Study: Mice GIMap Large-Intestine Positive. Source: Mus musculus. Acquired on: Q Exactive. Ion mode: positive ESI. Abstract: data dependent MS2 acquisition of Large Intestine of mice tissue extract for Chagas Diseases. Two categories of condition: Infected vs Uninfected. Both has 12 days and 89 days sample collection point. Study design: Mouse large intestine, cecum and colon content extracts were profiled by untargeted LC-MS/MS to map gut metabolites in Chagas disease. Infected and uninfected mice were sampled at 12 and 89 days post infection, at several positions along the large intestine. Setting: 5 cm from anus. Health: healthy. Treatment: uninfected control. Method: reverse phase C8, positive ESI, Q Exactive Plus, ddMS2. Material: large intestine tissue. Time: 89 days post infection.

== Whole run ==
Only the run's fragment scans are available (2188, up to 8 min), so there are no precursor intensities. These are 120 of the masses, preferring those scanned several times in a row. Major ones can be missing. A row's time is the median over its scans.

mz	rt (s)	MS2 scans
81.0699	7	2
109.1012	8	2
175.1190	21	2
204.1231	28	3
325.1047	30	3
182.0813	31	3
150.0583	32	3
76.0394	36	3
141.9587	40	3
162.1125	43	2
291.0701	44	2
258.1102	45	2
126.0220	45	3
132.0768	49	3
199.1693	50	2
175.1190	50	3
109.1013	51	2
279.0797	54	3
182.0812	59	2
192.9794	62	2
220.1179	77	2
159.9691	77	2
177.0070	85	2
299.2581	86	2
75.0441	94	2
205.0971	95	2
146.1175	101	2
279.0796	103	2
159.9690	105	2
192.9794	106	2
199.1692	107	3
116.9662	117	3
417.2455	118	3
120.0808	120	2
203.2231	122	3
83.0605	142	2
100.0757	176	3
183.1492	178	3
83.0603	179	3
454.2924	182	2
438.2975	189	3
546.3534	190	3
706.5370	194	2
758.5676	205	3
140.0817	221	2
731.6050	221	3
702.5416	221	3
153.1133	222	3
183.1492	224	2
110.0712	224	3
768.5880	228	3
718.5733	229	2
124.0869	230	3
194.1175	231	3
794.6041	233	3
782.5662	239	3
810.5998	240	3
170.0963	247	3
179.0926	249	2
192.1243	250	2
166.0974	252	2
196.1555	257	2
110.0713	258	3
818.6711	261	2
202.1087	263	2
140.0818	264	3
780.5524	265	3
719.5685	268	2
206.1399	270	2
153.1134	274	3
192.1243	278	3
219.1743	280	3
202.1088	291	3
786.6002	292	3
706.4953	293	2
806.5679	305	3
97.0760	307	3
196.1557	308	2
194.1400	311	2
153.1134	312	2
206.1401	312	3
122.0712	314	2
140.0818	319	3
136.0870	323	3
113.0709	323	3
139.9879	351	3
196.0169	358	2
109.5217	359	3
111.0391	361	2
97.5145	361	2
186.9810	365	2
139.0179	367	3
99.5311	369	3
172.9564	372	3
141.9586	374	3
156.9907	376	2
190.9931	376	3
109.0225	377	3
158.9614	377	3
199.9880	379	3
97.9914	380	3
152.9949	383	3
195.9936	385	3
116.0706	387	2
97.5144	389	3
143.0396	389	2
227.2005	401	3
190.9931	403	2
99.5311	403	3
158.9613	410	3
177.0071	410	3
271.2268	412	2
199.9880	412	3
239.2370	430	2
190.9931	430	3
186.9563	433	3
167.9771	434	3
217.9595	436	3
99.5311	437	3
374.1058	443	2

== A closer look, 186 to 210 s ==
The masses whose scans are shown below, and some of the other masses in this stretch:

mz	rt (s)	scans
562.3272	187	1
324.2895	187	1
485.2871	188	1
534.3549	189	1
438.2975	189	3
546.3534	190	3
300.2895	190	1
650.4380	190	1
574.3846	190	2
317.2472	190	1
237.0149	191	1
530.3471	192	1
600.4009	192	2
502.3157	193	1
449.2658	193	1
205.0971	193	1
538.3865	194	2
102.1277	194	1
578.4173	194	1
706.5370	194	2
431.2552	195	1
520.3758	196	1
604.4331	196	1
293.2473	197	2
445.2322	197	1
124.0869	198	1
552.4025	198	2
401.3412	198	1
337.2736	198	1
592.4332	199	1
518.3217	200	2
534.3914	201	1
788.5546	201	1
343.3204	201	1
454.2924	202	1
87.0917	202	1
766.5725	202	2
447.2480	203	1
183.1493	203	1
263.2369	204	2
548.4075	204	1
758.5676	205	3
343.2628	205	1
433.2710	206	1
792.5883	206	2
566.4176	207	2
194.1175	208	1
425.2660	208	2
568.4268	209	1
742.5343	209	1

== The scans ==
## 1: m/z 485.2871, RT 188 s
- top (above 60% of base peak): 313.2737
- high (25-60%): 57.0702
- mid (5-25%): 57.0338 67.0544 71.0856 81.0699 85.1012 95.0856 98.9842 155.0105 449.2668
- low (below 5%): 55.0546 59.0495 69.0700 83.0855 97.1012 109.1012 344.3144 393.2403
Tentatively the lipid LPG 16:0 (C22H45O9P, [M+H]+).
Peaks:
449.2668 C22H42O7P+ loss of 2 H2O
313.2737 C19H37O3+
155.0105 C3H8O5P+
109.1012 C8H13+
98.9842 H4O4P+
95.0856 C7H11+
85.1012 C6H13+
83.0855 C6H11+
81.0699 C6H9+
71.0856 C5H11+
69.0700 C5H9+
67.0544 C5H7+
57.0702 C4H9+
57.0338 C3H5O+

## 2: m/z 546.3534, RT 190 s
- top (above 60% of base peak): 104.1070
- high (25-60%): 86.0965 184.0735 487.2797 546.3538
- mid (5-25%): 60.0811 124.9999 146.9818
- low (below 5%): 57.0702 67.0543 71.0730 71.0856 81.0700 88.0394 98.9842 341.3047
Tentatively the lipid LPC 20:3 (C28H52NO7P, [M+H]+).
Peaks:
546.3538 precursor
341.3047 C21H41O3+
184.0735 C5H15NO4P+
124.9999 C2H6O4P+
104.1070 C5H14NO+
86.0965 C5H12N+
60.0811 C3H10N+

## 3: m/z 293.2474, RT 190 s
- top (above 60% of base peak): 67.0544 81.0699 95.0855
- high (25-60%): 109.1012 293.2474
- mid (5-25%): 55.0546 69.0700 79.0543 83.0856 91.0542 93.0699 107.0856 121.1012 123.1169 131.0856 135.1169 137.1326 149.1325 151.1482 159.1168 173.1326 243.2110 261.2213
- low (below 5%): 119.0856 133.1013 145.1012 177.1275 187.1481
Tentatively the lipid FA 18:3 methyl ester (C19H32O2, [M+H]+).
Peaks:
293.2474 precursor
261.2213 C18H29O+ loss of CH4O
243.2110 C18H27+
177.1275 C12H17O+
159.1168 C12H15+
151.1482 C11H19+
149.1325 C11H17+
145.1012 C11H13+
137.1326 C10H17+
135.1169 C10H15+
133.1013 C10H13+
131.0856 C10H11+
123.1169 C9H15+
121.1012 C9H13+
119.0856 C9H11+
109.1012 C8H13+
107.0856 C8H11+
95.0855 C7H11+
93.0699 C7H9+
91.0542 C7H7+
83.0856 C6H11+
81.0699 C6H9+
79.0543 C6H7+
69.0700 C5H9+
67.0544 C5H7+
55.0546 C4H7+

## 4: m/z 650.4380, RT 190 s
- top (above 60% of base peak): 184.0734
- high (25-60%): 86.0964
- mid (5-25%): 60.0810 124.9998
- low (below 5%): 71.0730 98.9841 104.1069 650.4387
Probably PC 25:1;O, C33H65NO9P, as [M]+.
Peaks:
650.4387 precursor
184.0734 C5H15NO4P+
124.9998 C2H6O4P+
86.0964 C5H12N+
60.0810 C3H10N+

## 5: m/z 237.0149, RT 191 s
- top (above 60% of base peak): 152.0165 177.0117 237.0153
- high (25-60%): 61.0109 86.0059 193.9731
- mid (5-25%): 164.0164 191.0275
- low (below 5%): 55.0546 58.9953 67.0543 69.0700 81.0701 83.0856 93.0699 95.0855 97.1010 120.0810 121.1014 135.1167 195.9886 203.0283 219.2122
Tentatively 2-(4,5-dihydro-1,3-thiazol-2-yl)-1,3-benzothiazol-6-ol, Oc1ccc2nc(C3=NCCS3)sc2c1 (C10H8N2OS2, [M+H]+).
Candidates for C10H8N2OS2 [M+H]+, with the chance of each:
2-(4,5-dihydro-1,3-thiazol-2-yl)-1,3-benzothiazol-6-ol, Oc1ccc2nc(C3=NCCS3)sc2c1, p=52%
2-(4,5-dihydro-1,3-thiazol-2-yl)-1,2-benzothiazol-3-one, O=c1c2ccccc2sn1C1=NCCS1, p=4%
2-(4,5-dihydro-1,3-thiazol-2-yl)-1,3-benzothiazol-4-ol, Oc1cccc2sc(C3=NCCS3)nc12, p=4%
not listed, p=40%
Peaks:
237.0153 precursor
191.0275 C9H7N2OS+ loss of CH2S
177.0117 C8H5N2OS+ loss of C2H4S
164.0164 C8H6NOS+ loss of C2H3NS
152.0165 C7H6NOS+ loss of C3H3NS
86.0059 C3H4NS+
61.0109 C2H5S+

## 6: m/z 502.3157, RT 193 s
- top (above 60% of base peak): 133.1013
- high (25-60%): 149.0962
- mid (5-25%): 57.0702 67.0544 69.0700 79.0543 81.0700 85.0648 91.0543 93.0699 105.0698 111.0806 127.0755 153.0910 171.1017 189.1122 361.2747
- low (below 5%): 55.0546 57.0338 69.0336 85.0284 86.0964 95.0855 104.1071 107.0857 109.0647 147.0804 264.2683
[M+NH4]+ of C29H40O6, probably CCCc1ccc(C2OC(C(O)CO)C3OC(c4ccc(CCC)cc4)OC(CCC)C3O2)cc1. Likely class: Benzene and substituted derivatives.
Candidates for C29H40O6 [M+NH4]+, with the chance of each:
CCCc1ccc(C2OC(C(O)CO)C3OC(c4ccc(CCC)cc4)OC(CCC)C3O2)cc1, p=80%
not listed, p=20%
Peaks:
361.2747 C23H37O3+
189.1122 C9H17O4+
171.1017 C9H15O3+
153.0910 C9H13O2+
149.0962 C10H13O+
133.1013 C10H13+
127.0755 C7H11O2+
111.0806 C7H11O+
109.0647 C7H9O+
105.0698 C8H9+
93.0699 C7H9+
91.0543 C7H7+ benzyl/tropylium
85.0648 C5H9O+
85.0284 C4H5O2+
81.0700 C6H9+
79.0543 C6H7+
69.0700 C5H9+
67.0544 C5H7+
57.0702 C4H9+
57.0338 C3H5O+
55.0546 C4H7+

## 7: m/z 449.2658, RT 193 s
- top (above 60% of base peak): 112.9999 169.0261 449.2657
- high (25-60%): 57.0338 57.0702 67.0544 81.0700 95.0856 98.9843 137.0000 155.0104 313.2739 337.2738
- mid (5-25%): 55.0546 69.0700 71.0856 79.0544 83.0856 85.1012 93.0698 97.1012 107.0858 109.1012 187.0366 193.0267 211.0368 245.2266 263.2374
Comes out with scan 1, and together they fit one molecule, C22H45O9P, as [M+H]+ there and [M+H-2H2O]+ here. The ion is then C22H42O7P+.
Candidates for C22H41O7P [M+H]+, with the chance of each:
CCCCCC=CCC=CCCCCCCCC(=O)OCC(O)COP(=O)(O)OC, p=50%
CCCCCC=CCC=CCCCCCCCC(=O)OC(CO)COP(=O)(O)OC (in silico), p=4%
not listed, p=46%
Peaks:
449.2657 precursor
337.2738 C21H37O3+
313.2739 C19H37O3+
263.2374 C18H31O+
245.2266 C18H29+
211.0368 C6H12O6P+
193.0267 C6H10O5P+
187.0366 C4H12O6P+
169.0261 C4H10O5P+
155.0104 C3H8O5P+
137.0000 C3H6O4P+
112.9999 CH6O4P+
109.1012 C8H13+
107.0858 C8H11+
98.9843 H4O4P+
97.1012 C7H13+
95.0856 C7H11+
93.0698 C7H9+
85.1012 C6H13+
83.0856 C6H11+
81.0700 C6H9+
79.0544 C6H7+
71.0856 C5H11+
69.0700 C5H9+
67.0544 C5H7+
57.0702 C4H9+
57.0338 C3H5O+
55.0546 C4H7+

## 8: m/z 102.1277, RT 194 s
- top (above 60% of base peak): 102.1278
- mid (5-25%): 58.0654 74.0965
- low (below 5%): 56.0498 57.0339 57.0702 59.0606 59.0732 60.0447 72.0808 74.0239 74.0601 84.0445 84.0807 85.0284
Tentatively Triethylamine, CCN(CC)CC (C6H15N, [M+H]+).
Candidates for C6H15N [M+H]+, with the chance of each:
Triethylamine, CCN(CC)CC, p=69%
hexylamine, CCCCCCN, p=5%
not listed, p=26%
Peaks:
102.1278 precursor
74.0965 C4H12N+ loss of C2H4
72.0808 C4H10N+ loss of C2H6
58.0654 C3H8N+ loss of C3H8
57.0702 C4H9+ loss of C2H7N

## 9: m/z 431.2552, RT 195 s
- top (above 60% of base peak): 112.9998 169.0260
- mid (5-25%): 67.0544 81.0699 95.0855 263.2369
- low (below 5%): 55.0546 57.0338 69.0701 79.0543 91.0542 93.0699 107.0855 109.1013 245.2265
Ion formula probably C22H40O6P+. This ion alone may not settle the call.
Peaks:
263.2369 C18H31O+
169.0260 C4H10O5P+
112.9998 CH6O4P+
109.1013 C8H13+
95.0855 C7H11+
81.0699 C6H9+
67.0544 C5H7+
57.0338 C3H5O+

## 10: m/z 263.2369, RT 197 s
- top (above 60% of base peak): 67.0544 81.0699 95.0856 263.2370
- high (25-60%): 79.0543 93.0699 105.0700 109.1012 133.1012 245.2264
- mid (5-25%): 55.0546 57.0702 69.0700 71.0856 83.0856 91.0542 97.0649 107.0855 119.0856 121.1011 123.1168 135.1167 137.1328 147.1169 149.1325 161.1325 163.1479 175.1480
The ion is C18H31O+. Likely class: Fatty Acyls.
Peaks:
263.2370 precursor
245.2264 C18H29+ loss of H2O
175.1480 C13H19+ loss of C5H12O
163.1479 C12H19+
161.1325 C12H17+
149.1325 C11H17+
147.1169 C11H15+
137.1328 C10H17+
135.1167 C10H15+
133.1012 C10H13+
123.1168 C9H15+
121.1011 C9H13+
119.0856 C9H11+
109.1012 C8H13+
107.0855 C8H11+
105.0700 C8H9+
97.0649 C6H9O+
95.0856 C7H11+
93.0699 C7H9+
91.0542 C7H7+
83.0856 C6H11+
81.0699 C6H9+
79.0543 C6H7+
71.0856 C5H11+
69.0700 C5H9+
67.0544 C5H7+
57.0702 C4H9+
55.0546 C4H7+

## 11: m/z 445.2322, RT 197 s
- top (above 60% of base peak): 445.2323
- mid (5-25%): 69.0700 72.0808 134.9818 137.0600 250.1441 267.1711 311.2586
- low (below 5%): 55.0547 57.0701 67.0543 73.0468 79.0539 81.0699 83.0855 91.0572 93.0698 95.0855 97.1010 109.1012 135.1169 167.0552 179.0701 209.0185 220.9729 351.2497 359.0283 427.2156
Ion C20H39NaO7P+, likely [M+Na]+ of C20H39O7P; structure open. Likely class: Glycerophospholipids. A better scan would help confirm this.
Candidates for C20H39O7P [M+Na]+, with the chance of each:
CCCCCCC=CCCCCCCCC(=O)OCC(O)COP(=O)(O)OC (in silico), p=14%
not listed, p=86%
Peaks:
445.2323 precursor
351.2497 C19H36NaO4+ loss of CH3O3P
311.2586 C19H35O3+
209.0185 C4H11NaO6P+
179.0701 C10H11O3+
137.0600 C8H9O2+
135.1169 C10H15+
134.9818 CH5NaO4P+
109.1012 C8H13+
97.1010 C7H13+
95.0855 C7H11+
93.0698 C7H9+
83.0855 C6H11+
81.0699 C6H9+
79.0539 C6H7+
69.0700 C5H9+
67.0543 C5H7+
57.0701 C4H9+
55.0547 C4H7+

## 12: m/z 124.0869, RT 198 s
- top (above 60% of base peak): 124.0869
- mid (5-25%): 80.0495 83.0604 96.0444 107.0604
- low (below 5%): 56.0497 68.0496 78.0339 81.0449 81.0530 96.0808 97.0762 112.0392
The ion is C6H10N3+.
Peaks:
124.0869 precursor
107.0604 C6H7N2+ loss of NH3
83.0604 C4H7N2+ loss of C2H3N
80.0495 C5H6N+ loss of CH4N2
78.0339 C5H4N+ loss of CH6N2
56.0497 C3H6N+ loss of C3H4N2

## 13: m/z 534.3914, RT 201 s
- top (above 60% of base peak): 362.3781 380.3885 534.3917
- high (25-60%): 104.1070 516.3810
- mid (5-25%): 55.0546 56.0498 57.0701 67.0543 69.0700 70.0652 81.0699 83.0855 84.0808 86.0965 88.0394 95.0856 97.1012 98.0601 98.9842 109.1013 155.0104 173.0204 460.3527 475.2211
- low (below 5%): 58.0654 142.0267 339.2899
Tentatively the lipid LPC O-20:2 (C28H56NO6P, [M+H]+).
Peaks:
534.3917 precursor
516.3810 C28H55NO5P+ loss of H2O
380.3885 C25H50NO+
362.3781 C25H48N+
339.2899 C21H39O3+
173.0204 C3H10O6P+
155.0104 C3H8O5P+
142.0267 C2H9NO4P+
109.1013 C8H13+
104.1070 C5H14NO+
98.9842 H4O4P+
98.0601 C5H8NO+
97.1012 C7H13+
95.0856 C7H11+
88.0394 C3H6NO2+
86.0965 C5H12N+
84.0808 C5H10N+
83.0855 C6H11+
81.0699 C6H9+
70.0652 C4H8N+
69.0700 C5H9+
67.0543 C5H7+
58.0654 C3H8N+
57.0701 C4H9+
56.0498 C3H6N+
55.0546 C4H7+

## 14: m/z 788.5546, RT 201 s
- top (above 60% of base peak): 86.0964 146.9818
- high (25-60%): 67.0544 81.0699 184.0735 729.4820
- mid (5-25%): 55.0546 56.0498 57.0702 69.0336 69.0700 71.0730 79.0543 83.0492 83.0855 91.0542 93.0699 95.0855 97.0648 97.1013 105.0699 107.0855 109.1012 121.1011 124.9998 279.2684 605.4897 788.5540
Probably PC O-36:5, C44H80NO7P, as [M+Na]+.
Peaks:
788.5540 precursor
729.4820 C41H71NaO7P+ loss of C3H9N
279.2684 C19H35O+
146.9818 C2H5NaO4P+
121.1011 C9H13+
109.1012 C8H13+
107.0855 C8H11+
105.0699 C8H9+
97.1013 C7H13+
97.0648 C6H9O+
95.0855 C7H11+
93.0699 C7H9+
91.0542 C7H7+
86.0964 C5H12N+
83.0855 C6H11+
83.0492 C5H7O+
81.0699 C6H9+
79.0543 C6H7+
69.0700 C5H9+
69.0336 C4H5O+
67.0544 C5H7+
57.0702 C4H9+
56.0498 C3H6N+
55.0546 C4H7+

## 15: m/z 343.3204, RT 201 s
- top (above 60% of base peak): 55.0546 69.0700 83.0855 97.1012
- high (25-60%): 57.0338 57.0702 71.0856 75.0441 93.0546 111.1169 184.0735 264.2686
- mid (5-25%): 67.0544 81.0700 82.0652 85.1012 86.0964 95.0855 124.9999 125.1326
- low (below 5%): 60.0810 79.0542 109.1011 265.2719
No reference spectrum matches. No confident formula. Low-mass fragments fit 125.1326 C9H17+, 111.1169 C8H15+, 97.1012 C7H13+, 95.0855 C7H11+, 93.0546 C3H9O3+, 86.0964 C5H12N+, 85.1012 C6H13+, 83.0855 C6H11+, 82.0652 C5H8N+, 81.0700 C6H9+, 75.0441 C3H7O2+, 71.0856 C5H11+, 69.0700 C5H9+, 67.0544 C5H7+, 57.0702 C4H9+, 57.0338 C3H5O+, 55.0546 C4H7+.

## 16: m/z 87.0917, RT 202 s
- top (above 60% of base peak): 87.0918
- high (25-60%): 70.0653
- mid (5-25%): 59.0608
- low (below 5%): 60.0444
Ion C4H11N2+, likely [M+H]+ of C4H10N2; structure open.
Candidates for C4H10N2 [M+H]+, with the chance of each:
Piperazine, C1CNCCN1, p=40%
pyrrolidin-3-amine, NC1CCNC1, p=4%
not listed, p=56%
Peaks:
87.0918 precursor
70.0653 C4H8N+ loss of NH3
59.0608 C2H7N2+ loss of C2H4

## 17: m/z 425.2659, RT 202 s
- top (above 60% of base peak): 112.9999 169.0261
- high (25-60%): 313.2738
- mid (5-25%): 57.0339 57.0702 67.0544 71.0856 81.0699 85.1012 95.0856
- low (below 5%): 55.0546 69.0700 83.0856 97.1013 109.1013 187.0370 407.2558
Tentatively CCCCCCCCCCCCCCCC(=O)OCC(O)COP(=O)(O)OC or a related isomer (C20H41O7P, [M+H]+). Likely class: Glycerophospholipids.
Peaks:
407.2558 C20H40O6P+ loss of H2O
313.2738 C19H37O3+
169.0261 C4H10O5P+
112.9999 CH6O4P+
109.1013 C8H13+
95.0856 C7H11+
85.1012 C6H13+
83.0856 C6H11+
81.0699 C6H9+
71.0856 C5H11+
69.0700 C5H9+
67.0544 C5H7+
57.0702 C4H9+
57.0339 C3H5O+
55.0546 C4H7+

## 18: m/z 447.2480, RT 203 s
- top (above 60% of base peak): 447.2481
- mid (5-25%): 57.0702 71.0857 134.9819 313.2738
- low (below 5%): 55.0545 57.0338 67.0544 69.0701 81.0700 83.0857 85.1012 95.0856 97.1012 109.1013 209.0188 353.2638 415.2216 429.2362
Appears at about the same time as scan 17, and together they fit one molecule, C20H41O7P, as [M+H]+ there and [M+Na]+ here. Tentatively CCCCCCCCCCCCCCCC(=O)OCC(O)COP(=O)(O)OC or a related isomer (C20H41O7P, [M+Na]+). Likely class: Glycerophospholipids.
Peaks:
447.2481 precursor
429.2362 C20H39NaO6P+ loss of H2O
415.2216 C19H37NaO6P+ loss of CH4O
313.2738 C19H37O3+
209.0188 C4H11NaO6P+
134.9819 CH5NaO4P+
109.1013 C8H13+
97.1012 C7H13+
95.0856 C7H11+
85.1012 C6H13+
83.0857 C6H11+
81.0700 C6H9+
71.0857 C5H11+
69.0701 C5H9+
67.0544 C5H7+
57.0702 C4H9+
57.0338 C3H5O+
55.0545 C4H7+

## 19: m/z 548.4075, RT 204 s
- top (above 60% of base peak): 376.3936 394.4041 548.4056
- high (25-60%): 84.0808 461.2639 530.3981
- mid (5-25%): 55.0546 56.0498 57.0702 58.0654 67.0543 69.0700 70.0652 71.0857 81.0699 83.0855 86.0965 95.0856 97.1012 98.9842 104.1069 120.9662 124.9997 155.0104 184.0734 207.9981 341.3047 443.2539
Ion formula probably C29H59NO6P+.
Peaks:
548.4056 precursor
530.3981 C29H57NO5P+ loss of H2O
394.4041 C26H52NO+
376.3936 C26H50N+
341.3047 C21H41O3+
184.0734 C5H15NO4P+
155.0104 C3H8O5P+
124.9997 C2H6O4P+
104.1069 C5H14NO+
98.9842 H4O4P+
97.1012 C7H13+
95.0856 C7H11+
86.0965 C5H12N+
84.0808 C5H10N+
83.0855 C6H11+
81.0699 C6H9+
71.0857 C5H11+
70.0652 C4H8N+
69.0700 C5H9+
67.0543 C5H7+
58.0654 C3H8N+
57.0702 C4H9+
56.0498 C3H6N+
55.0546 C4H7+

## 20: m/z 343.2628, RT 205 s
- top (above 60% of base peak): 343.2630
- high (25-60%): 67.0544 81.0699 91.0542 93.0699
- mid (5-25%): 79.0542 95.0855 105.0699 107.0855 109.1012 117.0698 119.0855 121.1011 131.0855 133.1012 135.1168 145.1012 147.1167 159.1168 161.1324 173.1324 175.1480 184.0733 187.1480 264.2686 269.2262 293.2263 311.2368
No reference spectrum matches. No confident formula. Precursor loses CH4O to 311.2368. Low-mass fragments fit 173.1324 C13H17+, 161.1324 C12H17+, 159.1168 C12H15+, 147.1167 C11H15+, 145.1012 C11H13+, 135.1168 C10H15+, 133.1012 C10H13+, 131.0855 C10H11+, 121.1011 C9H13+, 119.0855 C9H11+, 117.0698 C9H9+, 109.1012 C8H13+, 107.0855 C8H11+, 105.0699 C8H9+, 95.0855 C7H11+, 93.0699 C7H9+, 91.0542 C7H7+, 81.0699 C6H9+, 79.0542 C6H7+, 67.0544 C5H7+. Commonly read as 91.0542 (benzyl or tropylium), though other structures fit.

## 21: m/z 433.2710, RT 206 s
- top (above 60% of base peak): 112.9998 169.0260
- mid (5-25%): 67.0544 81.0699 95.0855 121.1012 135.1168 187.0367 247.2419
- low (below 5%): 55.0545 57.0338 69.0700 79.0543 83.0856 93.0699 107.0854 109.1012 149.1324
Ion C22H42O6P+, likely [M+H]+ of C22H41O6P; structure open.
Candidates, with the chance of each:
CCCCCCCCC=CCCCCCCCC(=O)OCC1COP(=O)(OC)O1 as [M+H]+, p=26%
CCCCCC=CCC=CCCCCCCC=COCC(O)COP(=O)(O)OC as [M+H]+ (in silico), p=9%
CCCCCCCCC=CCCCCCCCC(=O)OCC(O)COP(=O)(O)OC as [M+H-H2O]+, p=3%
not listed, p=62%
Peaks:
247.2419 C18H31+
187.0367 C4H12O6P+
169.0260 C4H10O5P+
135.1168 C10H15+
121.1012 C9H13+
112.9998 CH6O4P+
109.1012 C8H13+
95.0855 C7H11+
93.0699 C7H9+
81.0699 C6H9+
79.0543 C6H7+
69.0700 C5H9+
67.0544 C5H7+

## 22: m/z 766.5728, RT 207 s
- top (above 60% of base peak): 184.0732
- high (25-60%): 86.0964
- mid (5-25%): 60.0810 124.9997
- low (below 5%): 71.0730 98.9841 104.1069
Appears at about the same time as scan 14, and together they fit one molecule, C44H80NO7P, as [M+Na]+ there and [M+H]+ here. [M+H]+ of PC O-36:5, C44H80NO7P (rule-based lipid annotation).
Peaks:
184.0732 C5H15NO4P+
124.9997 C2H6O4P+
98.9841 H4O4P+
86.0964 C5H12N+
60.0810 C3H10N+

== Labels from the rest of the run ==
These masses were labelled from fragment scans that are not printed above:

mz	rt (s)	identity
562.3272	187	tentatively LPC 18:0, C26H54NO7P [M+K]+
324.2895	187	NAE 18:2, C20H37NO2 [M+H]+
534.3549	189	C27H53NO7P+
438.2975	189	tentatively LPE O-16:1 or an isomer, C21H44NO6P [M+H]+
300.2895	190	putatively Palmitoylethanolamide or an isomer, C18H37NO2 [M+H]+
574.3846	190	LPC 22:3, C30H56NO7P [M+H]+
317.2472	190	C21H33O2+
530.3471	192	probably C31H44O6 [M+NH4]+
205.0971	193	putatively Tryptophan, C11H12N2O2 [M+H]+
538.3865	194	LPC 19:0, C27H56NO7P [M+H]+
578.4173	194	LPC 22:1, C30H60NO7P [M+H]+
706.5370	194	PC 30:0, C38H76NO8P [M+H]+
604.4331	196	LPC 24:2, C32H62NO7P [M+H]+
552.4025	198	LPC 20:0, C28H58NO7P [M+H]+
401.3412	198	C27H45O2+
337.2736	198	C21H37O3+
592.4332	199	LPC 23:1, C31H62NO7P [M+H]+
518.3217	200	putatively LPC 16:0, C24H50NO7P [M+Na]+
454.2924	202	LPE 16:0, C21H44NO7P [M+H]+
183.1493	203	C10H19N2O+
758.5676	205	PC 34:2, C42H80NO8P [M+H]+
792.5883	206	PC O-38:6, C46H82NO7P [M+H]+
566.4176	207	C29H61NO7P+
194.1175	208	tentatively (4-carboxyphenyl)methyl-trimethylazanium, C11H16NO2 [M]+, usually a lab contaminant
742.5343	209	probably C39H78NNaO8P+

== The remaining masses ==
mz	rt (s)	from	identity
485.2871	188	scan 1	tentatively LPG 16:0, C22H45O9P [M+H]+
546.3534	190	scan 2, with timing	tentatively LPC 20:3, C28H52NO7P [M+H]+, though it may just be [M+Na]+ of the molecule that gives 562.3272 (tentatively LPC 18:0)
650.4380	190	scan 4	likely PC 25:1;O, C33H65NO9P [M]+
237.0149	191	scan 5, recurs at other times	tentatively 2-(4,5-dihydro-1,3-thiazol-2-yl)-1,3-benzothiazol-6-ol, C10H8N2OS2 [M+H]+ (perhaps background, or a peak's tail)
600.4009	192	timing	probably [M+Na]+ of the molecule that gives 578.4173 (LPC 22:1)
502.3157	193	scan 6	likely CCCc1ccc(C2OC(C(O)CO)C3OC(c4ccc(CCC)cc4)OC(CCC)C3O2)cc1, C29H40O6 [M+NH4]+
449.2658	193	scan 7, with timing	probably [M+H-2H2O]+ of the molecule that gives 485.2871 (tentatively LPG 16:0)
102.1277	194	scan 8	tentatively Triethylamine, C6H15N [M+H]+, usually a lab contaminant
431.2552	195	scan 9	tentatively C22H40O6P+
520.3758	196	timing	probably [M+H-H2O]+ of the molecule that gives 538.3865 (LPC 19:0)
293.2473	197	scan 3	tentatively FA 18:3 methyl ester, C19H32O2 [M+H]+
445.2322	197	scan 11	probably C20H39O7P [M+Na]+
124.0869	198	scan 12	C6H10N3+
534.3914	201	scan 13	tentatively LPC O-20:2, C28H56NO6P [M+H]+
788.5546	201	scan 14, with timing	probably [M+Na]+ of the molecule that gives 766.5725 (PC O-36:5)
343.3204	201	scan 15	unknown
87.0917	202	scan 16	probably C4H10N2 [M+H]+
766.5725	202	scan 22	PC O-36:5, C44H80NO7P [M+H]+
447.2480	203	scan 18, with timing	probably [M+Na]+ of the molecule that gives 425.2660 (tentatively CCCCCCCCCCCCCCCC(=O)OCC(O)COP(=O)(O)OC or an isomer)
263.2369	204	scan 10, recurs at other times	C18H31O+ (perhaps background, or a peak's tail)
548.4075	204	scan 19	tentatively C29H59NO6P+
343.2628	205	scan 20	unknown
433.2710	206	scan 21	probably C22H41O6P [M+H]+
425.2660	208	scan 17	tentatively CCCCCCCCCCCCCCCC(=O)OCC(O)COP(=O)(O)OC or an isomer, C20H41O7P [M+H]+
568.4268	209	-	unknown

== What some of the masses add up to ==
- At 188 s, 2 masses probably come from one molecule, tentatively LPG 16:0 (C22H45O9P): 485.2871 [M+H]+ and 449.2658 [M+H-2H2O]+.
- At 194 s, 2 masses probably come from one molecule, LPC 19:0 (C27H56NO7P): 538.3865 [M+H]+ and 520.3758 [M+H-H2O]+.
- At 194 s, 2 masses probably come from one molecule, LPC 22:1 (C30H60NO7P): 578.4173 [M+H]+ and 600.4009 [M+Na]+.
- At 202 s, 2 masses probably come from one molecule, PC O-36:5 (C44H80NO7P): 766.5725 [M+H]+ and 788.5546 [M+Na]+.
- At 208 s, 2 masses probably come from one molecule, tentatively CCCCCCCCCCCCCCCC(=O)OCC(O)COP(=O)(O)OC or an isomer (C20H41O7P): 425.2660 [M+H]+ and 447.2480 [M+Na]+.